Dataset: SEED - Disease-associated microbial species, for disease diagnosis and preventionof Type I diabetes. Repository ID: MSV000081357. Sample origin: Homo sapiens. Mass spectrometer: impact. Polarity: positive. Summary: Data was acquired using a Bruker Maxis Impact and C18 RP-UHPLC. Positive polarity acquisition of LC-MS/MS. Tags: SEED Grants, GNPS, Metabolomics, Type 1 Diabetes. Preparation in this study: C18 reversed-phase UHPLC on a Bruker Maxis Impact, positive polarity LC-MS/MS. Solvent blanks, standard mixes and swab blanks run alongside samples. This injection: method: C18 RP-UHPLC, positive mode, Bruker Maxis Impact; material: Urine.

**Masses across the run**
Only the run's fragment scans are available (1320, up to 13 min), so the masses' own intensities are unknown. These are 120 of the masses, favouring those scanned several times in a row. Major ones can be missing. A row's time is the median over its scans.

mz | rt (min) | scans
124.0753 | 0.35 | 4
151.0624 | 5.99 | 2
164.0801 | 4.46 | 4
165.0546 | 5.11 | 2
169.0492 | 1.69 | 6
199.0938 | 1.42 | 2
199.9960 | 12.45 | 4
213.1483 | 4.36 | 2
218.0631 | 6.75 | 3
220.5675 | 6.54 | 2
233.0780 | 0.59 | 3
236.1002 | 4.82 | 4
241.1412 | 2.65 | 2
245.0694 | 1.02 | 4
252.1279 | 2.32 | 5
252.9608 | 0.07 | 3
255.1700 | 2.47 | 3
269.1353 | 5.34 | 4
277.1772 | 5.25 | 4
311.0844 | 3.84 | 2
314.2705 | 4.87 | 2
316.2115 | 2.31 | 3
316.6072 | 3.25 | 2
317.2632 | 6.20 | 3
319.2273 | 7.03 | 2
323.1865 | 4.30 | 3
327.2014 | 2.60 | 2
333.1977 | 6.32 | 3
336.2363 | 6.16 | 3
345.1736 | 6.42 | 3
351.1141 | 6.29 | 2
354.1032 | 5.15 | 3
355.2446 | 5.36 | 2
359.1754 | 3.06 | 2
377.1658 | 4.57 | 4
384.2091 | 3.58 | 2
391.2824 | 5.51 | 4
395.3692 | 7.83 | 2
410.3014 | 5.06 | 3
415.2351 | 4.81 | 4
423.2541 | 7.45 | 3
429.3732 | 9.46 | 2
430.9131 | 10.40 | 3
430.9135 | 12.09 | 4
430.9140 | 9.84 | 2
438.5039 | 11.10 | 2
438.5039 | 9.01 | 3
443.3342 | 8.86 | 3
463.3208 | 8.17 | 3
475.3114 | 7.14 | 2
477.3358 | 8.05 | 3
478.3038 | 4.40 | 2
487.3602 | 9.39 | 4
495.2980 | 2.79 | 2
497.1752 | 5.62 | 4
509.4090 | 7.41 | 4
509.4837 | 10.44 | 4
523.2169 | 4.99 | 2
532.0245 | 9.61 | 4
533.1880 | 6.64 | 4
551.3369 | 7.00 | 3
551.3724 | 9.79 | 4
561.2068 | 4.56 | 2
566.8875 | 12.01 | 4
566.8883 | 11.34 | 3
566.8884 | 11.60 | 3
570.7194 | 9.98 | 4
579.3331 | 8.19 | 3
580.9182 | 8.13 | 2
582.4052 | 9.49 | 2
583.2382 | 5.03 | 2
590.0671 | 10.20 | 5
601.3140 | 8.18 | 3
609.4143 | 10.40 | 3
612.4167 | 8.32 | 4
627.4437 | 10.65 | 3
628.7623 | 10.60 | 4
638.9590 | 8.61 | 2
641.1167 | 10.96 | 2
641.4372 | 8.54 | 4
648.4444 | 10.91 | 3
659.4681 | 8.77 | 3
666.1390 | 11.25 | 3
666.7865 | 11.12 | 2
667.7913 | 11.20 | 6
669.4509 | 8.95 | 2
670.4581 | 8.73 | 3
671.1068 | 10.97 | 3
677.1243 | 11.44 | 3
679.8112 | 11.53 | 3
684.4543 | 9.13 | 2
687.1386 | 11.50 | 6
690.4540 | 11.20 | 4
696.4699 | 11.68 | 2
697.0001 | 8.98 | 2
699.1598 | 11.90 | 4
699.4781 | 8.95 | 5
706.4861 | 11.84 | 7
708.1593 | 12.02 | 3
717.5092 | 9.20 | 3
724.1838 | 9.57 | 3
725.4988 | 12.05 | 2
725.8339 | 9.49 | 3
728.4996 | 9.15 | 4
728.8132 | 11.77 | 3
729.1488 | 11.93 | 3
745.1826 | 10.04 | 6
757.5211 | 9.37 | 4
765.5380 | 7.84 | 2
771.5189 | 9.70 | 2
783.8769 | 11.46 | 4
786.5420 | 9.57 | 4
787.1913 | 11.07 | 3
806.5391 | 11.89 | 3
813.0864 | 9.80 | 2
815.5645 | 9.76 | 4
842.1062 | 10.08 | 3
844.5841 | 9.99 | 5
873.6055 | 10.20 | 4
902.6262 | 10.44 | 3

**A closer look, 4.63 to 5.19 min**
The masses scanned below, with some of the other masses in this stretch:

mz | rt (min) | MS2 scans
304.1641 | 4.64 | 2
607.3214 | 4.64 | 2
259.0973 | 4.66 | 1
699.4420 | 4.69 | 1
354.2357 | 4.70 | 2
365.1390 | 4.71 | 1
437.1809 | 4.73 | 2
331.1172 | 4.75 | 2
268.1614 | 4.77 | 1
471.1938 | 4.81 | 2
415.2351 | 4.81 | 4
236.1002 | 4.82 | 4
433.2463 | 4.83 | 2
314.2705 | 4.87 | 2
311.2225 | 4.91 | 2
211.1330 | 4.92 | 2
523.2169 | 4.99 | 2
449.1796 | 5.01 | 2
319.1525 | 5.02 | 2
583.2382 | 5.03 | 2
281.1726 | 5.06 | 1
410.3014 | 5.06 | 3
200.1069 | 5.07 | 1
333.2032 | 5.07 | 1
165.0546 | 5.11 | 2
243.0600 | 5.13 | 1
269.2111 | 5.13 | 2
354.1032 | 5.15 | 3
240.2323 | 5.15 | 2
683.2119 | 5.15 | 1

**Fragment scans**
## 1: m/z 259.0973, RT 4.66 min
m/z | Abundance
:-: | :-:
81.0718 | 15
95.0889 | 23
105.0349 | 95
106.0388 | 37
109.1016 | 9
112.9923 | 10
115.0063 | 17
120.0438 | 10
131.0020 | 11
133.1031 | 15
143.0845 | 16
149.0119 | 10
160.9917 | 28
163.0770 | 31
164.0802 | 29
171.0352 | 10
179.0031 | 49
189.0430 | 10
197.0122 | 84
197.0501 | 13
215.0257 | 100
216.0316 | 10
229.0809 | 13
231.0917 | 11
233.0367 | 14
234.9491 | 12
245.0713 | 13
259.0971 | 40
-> Reads as iron adduct ion (FeC9H24O3Na+). This scan alone may not settle the call.

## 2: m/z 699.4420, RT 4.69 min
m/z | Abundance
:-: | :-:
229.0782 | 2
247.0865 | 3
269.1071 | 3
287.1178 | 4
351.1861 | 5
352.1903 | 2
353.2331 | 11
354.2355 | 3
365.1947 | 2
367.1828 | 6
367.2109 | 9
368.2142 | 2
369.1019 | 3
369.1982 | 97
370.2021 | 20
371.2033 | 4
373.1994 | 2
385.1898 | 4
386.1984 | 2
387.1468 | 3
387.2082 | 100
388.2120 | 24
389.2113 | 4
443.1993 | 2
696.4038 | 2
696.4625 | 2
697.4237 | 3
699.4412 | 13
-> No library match. Formula candidates: C41H64O7P+ 0.10.

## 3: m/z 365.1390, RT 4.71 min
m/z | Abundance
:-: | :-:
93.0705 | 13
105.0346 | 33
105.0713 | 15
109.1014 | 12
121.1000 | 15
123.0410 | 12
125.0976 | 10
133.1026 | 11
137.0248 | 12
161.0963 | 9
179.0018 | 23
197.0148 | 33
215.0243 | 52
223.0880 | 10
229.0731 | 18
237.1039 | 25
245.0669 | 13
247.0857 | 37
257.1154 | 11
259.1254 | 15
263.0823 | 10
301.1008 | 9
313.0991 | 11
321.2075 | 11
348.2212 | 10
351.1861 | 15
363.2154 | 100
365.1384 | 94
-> Best ion formula, uncertain: C20H22NaO5+. This ion alone may not settle the call.

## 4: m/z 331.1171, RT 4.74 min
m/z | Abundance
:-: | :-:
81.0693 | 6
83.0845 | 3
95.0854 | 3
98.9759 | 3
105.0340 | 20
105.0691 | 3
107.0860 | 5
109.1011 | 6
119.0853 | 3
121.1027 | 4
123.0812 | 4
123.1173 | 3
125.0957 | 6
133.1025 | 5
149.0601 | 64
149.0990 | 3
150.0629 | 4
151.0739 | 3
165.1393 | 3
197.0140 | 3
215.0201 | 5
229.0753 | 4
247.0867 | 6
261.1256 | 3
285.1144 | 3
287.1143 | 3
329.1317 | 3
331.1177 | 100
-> Best ion formula, uncertain: C18H19O6+. This scan alone may not settle the call.
Assigned peaks: 331.1177 C18H19O6+ (precursor); 285.1144 C17H17O4+ (loss of CH2O2); 151.0739 C9H11O2+; 149.0601 C9H9O2+; 133.1025 C10H13+; 125.0957 C8H13O+; 123.0812 C8H11O+; 121.1027 C9H13+; 119.0853 C9H11+; 109.1011 C8H13+; 107.0860 C8H11+; 105.0691 C8H9+; 105.0340 C7H5O+; 95.0854 C7H11+; 83.0845 C6H11+; 81.0693 C6H9+

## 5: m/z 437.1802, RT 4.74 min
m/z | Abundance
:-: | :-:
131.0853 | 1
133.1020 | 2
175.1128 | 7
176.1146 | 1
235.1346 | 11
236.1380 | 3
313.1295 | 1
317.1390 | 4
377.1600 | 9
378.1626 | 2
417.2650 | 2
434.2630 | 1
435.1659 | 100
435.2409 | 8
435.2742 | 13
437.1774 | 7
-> C20H30NaO9+; most likely C20H30O9 as [M+Na]+. No structure assigned.

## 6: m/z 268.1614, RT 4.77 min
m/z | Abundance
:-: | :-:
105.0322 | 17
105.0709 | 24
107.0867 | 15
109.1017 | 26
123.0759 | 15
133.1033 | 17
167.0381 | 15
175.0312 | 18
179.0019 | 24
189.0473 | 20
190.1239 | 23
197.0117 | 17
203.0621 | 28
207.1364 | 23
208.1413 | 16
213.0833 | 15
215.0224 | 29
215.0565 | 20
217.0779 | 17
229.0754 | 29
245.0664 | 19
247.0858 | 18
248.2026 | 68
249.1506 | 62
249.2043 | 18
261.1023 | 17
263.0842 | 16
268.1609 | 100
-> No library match. Formula: undetermined. Mass differences fit C2H4O2 to 208.1413. Small ions: 107.0867 C8H11+.

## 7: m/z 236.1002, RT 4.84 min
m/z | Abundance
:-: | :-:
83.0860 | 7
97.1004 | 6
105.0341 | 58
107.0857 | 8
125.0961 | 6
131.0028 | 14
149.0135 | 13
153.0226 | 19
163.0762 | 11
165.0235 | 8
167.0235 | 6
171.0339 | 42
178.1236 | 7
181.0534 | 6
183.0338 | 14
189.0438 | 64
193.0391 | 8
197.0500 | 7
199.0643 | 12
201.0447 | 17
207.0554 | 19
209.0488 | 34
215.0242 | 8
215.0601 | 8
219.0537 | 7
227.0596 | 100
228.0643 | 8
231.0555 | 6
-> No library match. Formula: undetermined. Small ions: 97.1004 C7H13+, 83.0860 C6H11+.

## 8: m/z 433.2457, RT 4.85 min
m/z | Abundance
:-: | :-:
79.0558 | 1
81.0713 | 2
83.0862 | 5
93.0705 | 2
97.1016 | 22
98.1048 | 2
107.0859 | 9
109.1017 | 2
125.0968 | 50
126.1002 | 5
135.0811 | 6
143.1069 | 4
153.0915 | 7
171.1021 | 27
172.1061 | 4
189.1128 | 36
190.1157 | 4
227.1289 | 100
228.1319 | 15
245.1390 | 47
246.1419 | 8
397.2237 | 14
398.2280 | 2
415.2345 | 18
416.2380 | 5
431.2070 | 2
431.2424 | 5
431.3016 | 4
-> Reads as magnesium adduct ion (MgC18H39N3O5S+).

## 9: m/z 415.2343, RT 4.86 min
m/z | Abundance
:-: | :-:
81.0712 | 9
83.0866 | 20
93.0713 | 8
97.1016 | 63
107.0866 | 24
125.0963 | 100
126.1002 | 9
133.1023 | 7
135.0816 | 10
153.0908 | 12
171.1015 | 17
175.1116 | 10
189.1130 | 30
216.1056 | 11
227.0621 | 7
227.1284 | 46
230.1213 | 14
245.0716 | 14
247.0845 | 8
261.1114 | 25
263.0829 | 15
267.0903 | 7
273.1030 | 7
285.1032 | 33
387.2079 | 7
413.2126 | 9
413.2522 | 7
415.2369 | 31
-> Ion formula C21H35O8+; adduct and structure open. This scan alone may not settle the call.
Assigned peaks: 415.2369 C21H35O8+ (precursor); 227.1284 C12H19O4+; 189.1130 C9H17O4+; 175.1116 C12H15O+; 171.1015 C9H15O3+; 153.0908 C9H13O2+; 135.0816 C9H11O+; 133.1023 C10H13+; 125.0963 C8H13O+; 107.0866 C8H11+; 97.1016 C7H13+; 93.0713 C7H9+; 83.0866 C6H11+; 81.0712 C6H9+

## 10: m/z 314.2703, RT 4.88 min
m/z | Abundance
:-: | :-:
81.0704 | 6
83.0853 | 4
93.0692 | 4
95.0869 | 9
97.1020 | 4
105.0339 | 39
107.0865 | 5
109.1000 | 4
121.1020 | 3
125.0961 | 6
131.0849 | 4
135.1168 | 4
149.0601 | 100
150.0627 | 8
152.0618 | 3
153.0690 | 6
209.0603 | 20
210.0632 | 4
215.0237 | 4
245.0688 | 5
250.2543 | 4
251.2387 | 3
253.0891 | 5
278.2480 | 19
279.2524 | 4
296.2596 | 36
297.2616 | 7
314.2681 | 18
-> Ion formula C18H36NO3+; adduct and structure open. This scan alone may not settle the call.

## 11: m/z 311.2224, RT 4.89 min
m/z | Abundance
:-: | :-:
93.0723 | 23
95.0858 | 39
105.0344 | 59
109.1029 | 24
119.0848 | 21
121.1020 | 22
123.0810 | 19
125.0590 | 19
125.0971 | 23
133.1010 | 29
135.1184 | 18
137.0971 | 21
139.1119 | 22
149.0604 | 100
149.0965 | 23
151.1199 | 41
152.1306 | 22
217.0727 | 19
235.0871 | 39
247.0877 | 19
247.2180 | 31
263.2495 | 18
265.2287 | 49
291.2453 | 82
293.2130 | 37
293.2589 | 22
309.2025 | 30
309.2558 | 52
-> Best ion formula, uncertain: C18H31O4+.
Assigned peaks: 293.2130 C18H29O3+ (loss of H2O); 149.0965 C10H13O+; 149.0604 C9H9O2+; 139.1119 C9H15O+; 137.0971 C9H13O+; 135.1184 C10H15+; 133.1010 C10H13+; 125.0971 C8H13O+; 125.0590 C7H9O2+; 123.0810 C8H11O+; 121.1020 C9H13+; 119.0848 C9H11+; 109.1029 C8H13+; 105.0344 C7H5O+; 95.0858 C7H11+

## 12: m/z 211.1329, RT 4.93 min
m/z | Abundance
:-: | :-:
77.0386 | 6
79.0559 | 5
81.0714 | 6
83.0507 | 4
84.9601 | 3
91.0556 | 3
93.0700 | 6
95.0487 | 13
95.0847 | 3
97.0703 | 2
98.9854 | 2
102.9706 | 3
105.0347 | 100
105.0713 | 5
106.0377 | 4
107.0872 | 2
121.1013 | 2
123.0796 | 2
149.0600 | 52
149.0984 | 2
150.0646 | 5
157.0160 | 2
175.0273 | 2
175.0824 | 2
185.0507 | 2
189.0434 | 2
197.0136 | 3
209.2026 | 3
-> C12H19O3+; most likely C12H18O3 as [M+H]+. No structure assigned.
Assigned peaks: 149.0600 C9H9O2+; 105.0713 C8H9+; 105.0347 C7H5O+; 95.0487 C6H7O+; 93.0700 C7H9+; 83.0507 C5H7O+; 81.0714 C6H9+; 79.0559 C6H7+; 77.0386 C6H5+

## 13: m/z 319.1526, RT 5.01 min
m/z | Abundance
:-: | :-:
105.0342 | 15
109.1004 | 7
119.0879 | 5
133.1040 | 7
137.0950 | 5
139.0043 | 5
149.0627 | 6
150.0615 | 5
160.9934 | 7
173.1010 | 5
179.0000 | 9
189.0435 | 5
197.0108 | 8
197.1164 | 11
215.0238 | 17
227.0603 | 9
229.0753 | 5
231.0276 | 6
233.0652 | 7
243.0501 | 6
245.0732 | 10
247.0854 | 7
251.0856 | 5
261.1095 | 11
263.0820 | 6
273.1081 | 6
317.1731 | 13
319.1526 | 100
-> Best ion formula, uncertain: C16H24NaO5+. This spectrum alone may not be enough to confirm it.

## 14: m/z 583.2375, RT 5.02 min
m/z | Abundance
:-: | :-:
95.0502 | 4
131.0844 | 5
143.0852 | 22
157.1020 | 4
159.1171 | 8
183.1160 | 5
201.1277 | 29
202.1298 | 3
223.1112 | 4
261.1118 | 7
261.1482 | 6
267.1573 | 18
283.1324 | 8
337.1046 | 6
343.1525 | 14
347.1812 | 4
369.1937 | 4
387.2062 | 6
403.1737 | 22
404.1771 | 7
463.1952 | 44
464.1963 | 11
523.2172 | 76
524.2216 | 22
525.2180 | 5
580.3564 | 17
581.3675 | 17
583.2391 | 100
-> Best ion formula, uncertain: C26H40NaO13+.
Assigned peaks: 583.2391 C26H40NaO13+ (precursor); 403.1737 C20H28NaO7+; 387.2062 C19H31O8+; 369.1937 C19H29O7+; 347.1812 C18H28NaO5+; 343.1525 C18H24NaO5+; 201.1277 C14H17O+; 159.1171 C12H15+; 157.1020 C12H13+; 95.0502 C6H7O+

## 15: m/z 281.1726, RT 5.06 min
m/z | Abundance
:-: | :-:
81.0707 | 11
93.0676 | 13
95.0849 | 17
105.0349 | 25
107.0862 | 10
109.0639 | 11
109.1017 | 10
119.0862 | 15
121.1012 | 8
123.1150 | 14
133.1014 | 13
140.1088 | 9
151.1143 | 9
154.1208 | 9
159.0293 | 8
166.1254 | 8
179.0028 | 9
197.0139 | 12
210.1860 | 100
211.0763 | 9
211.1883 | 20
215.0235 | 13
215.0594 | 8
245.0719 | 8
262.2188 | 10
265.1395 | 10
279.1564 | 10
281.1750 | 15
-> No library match. Formula: undetermined. Small ions: 140.1088 C8H14NO+, 107.0862 C8H11+, 81.0707 C6H9+.

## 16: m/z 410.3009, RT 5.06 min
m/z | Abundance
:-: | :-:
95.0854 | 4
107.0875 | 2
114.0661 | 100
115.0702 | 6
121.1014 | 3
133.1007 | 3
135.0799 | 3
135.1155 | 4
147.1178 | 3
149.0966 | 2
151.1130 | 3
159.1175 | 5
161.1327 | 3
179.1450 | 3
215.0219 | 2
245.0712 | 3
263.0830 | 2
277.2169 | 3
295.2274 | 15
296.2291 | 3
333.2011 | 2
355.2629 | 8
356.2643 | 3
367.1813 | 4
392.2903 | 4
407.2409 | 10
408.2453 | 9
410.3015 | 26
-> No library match. Formula candidates: C22H40N3O4+ 0.40.

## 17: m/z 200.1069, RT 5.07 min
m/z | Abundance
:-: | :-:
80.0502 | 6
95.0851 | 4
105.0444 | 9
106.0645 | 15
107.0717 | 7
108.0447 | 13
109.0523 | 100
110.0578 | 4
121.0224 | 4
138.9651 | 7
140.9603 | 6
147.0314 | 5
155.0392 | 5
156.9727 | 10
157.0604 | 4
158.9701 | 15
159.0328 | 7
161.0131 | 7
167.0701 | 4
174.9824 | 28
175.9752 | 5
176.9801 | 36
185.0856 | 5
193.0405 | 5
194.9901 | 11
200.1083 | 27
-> C13H14NO+; most likely C13H13NO as [M+H]+. No structure assigned. Class: Benzene and substituted derivatives. This scan alone may not settle the call.
Assigned peaks: 200.1083 C13H14NO+ (precursor); 108.0447 C6H6NO+ (loss of C7H8); 106.0645 C7H8N+ (loss of C6H6O); 95.0851 C7H11+; 80.0502 C5H6N+

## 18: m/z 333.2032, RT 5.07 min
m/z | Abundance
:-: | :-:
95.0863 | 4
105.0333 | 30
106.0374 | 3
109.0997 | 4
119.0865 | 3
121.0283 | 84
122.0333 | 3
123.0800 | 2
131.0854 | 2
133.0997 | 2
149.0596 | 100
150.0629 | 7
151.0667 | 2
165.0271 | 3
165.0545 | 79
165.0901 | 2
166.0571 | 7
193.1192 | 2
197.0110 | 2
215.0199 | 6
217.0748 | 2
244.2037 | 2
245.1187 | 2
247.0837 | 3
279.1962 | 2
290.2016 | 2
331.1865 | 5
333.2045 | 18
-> Best ion formula, uncertain: C20H29O4+. This scan alone may not settle the call.
Assigned peaks: 333.2045 C20H29O4+ (precursor); 165.0545 C9H9O3+; 149.0596 C9H9O2+; 121.0283 C7H5O2+; 109.0997 C8H13+; 105.0333 C7H5O+

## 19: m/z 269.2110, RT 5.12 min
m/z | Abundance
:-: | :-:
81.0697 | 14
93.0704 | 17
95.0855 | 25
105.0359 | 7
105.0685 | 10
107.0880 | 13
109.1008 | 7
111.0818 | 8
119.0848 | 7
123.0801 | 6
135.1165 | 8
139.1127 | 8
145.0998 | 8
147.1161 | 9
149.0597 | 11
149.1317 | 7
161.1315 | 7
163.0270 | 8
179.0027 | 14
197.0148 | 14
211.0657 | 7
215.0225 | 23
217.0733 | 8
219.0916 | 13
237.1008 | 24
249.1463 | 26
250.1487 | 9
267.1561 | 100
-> Best ion formula, uncertain: C16H29O3+. Much of the strong signal is not assigned to this ion.

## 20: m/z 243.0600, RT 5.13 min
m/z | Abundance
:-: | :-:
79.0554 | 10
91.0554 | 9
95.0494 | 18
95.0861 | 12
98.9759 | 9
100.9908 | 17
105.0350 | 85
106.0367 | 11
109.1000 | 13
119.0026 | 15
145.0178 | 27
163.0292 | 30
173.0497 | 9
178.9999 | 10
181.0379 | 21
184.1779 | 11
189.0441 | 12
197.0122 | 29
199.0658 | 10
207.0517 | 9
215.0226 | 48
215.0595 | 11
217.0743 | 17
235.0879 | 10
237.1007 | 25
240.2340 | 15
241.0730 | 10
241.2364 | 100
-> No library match. Formula: undetermined. Small ions: 79.0554 C6H7+.

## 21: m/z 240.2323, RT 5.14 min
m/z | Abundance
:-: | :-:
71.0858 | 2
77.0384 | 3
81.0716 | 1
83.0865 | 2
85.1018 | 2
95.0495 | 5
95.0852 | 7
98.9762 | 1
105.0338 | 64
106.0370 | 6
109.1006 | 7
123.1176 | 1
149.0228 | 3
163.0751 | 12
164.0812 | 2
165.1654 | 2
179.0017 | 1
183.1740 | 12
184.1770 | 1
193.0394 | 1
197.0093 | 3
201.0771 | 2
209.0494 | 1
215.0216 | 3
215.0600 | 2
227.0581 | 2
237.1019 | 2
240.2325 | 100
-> Best ion formula, uncertain: C15H30NO+.

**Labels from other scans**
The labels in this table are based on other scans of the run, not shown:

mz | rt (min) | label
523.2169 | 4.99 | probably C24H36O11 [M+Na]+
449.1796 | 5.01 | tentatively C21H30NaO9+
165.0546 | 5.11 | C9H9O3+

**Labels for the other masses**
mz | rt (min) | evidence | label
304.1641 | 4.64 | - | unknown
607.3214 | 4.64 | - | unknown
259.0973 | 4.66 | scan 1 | probably an iron adduct ion
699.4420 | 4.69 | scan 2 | unknown
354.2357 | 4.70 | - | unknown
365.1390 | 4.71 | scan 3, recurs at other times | tentatively C20H22NaO5+ (perhaps background, or a peak's tail)
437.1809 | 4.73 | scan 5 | probably C20H30O9 [M+Na]+
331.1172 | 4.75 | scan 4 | tentatively C18H19O6+
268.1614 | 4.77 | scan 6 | unknown
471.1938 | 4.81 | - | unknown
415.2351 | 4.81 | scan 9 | probably C21H35O8+
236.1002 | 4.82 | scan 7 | unknown
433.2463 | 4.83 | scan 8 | probably a magnesium adduct ion
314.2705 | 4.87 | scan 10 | probably C18H36NO3+
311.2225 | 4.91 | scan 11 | tentatively C18H31O4+
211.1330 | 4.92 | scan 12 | probably C12H18O3 [M+H]+
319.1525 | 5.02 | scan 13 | tentatively C16H24NaO5+
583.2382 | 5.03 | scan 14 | tentatively C26H40NaO13+
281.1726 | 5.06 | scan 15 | unknown
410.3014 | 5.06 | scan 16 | unknown
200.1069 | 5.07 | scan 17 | probably C13H13NO [M+H]+
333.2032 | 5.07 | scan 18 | tentatively C20H29O4+
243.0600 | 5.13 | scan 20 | unknown
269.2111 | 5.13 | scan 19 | tentatively C16H29O3+ (the spectrum may be mixed)
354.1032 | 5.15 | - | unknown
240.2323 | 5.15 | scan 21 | tentatively C15H30NO+
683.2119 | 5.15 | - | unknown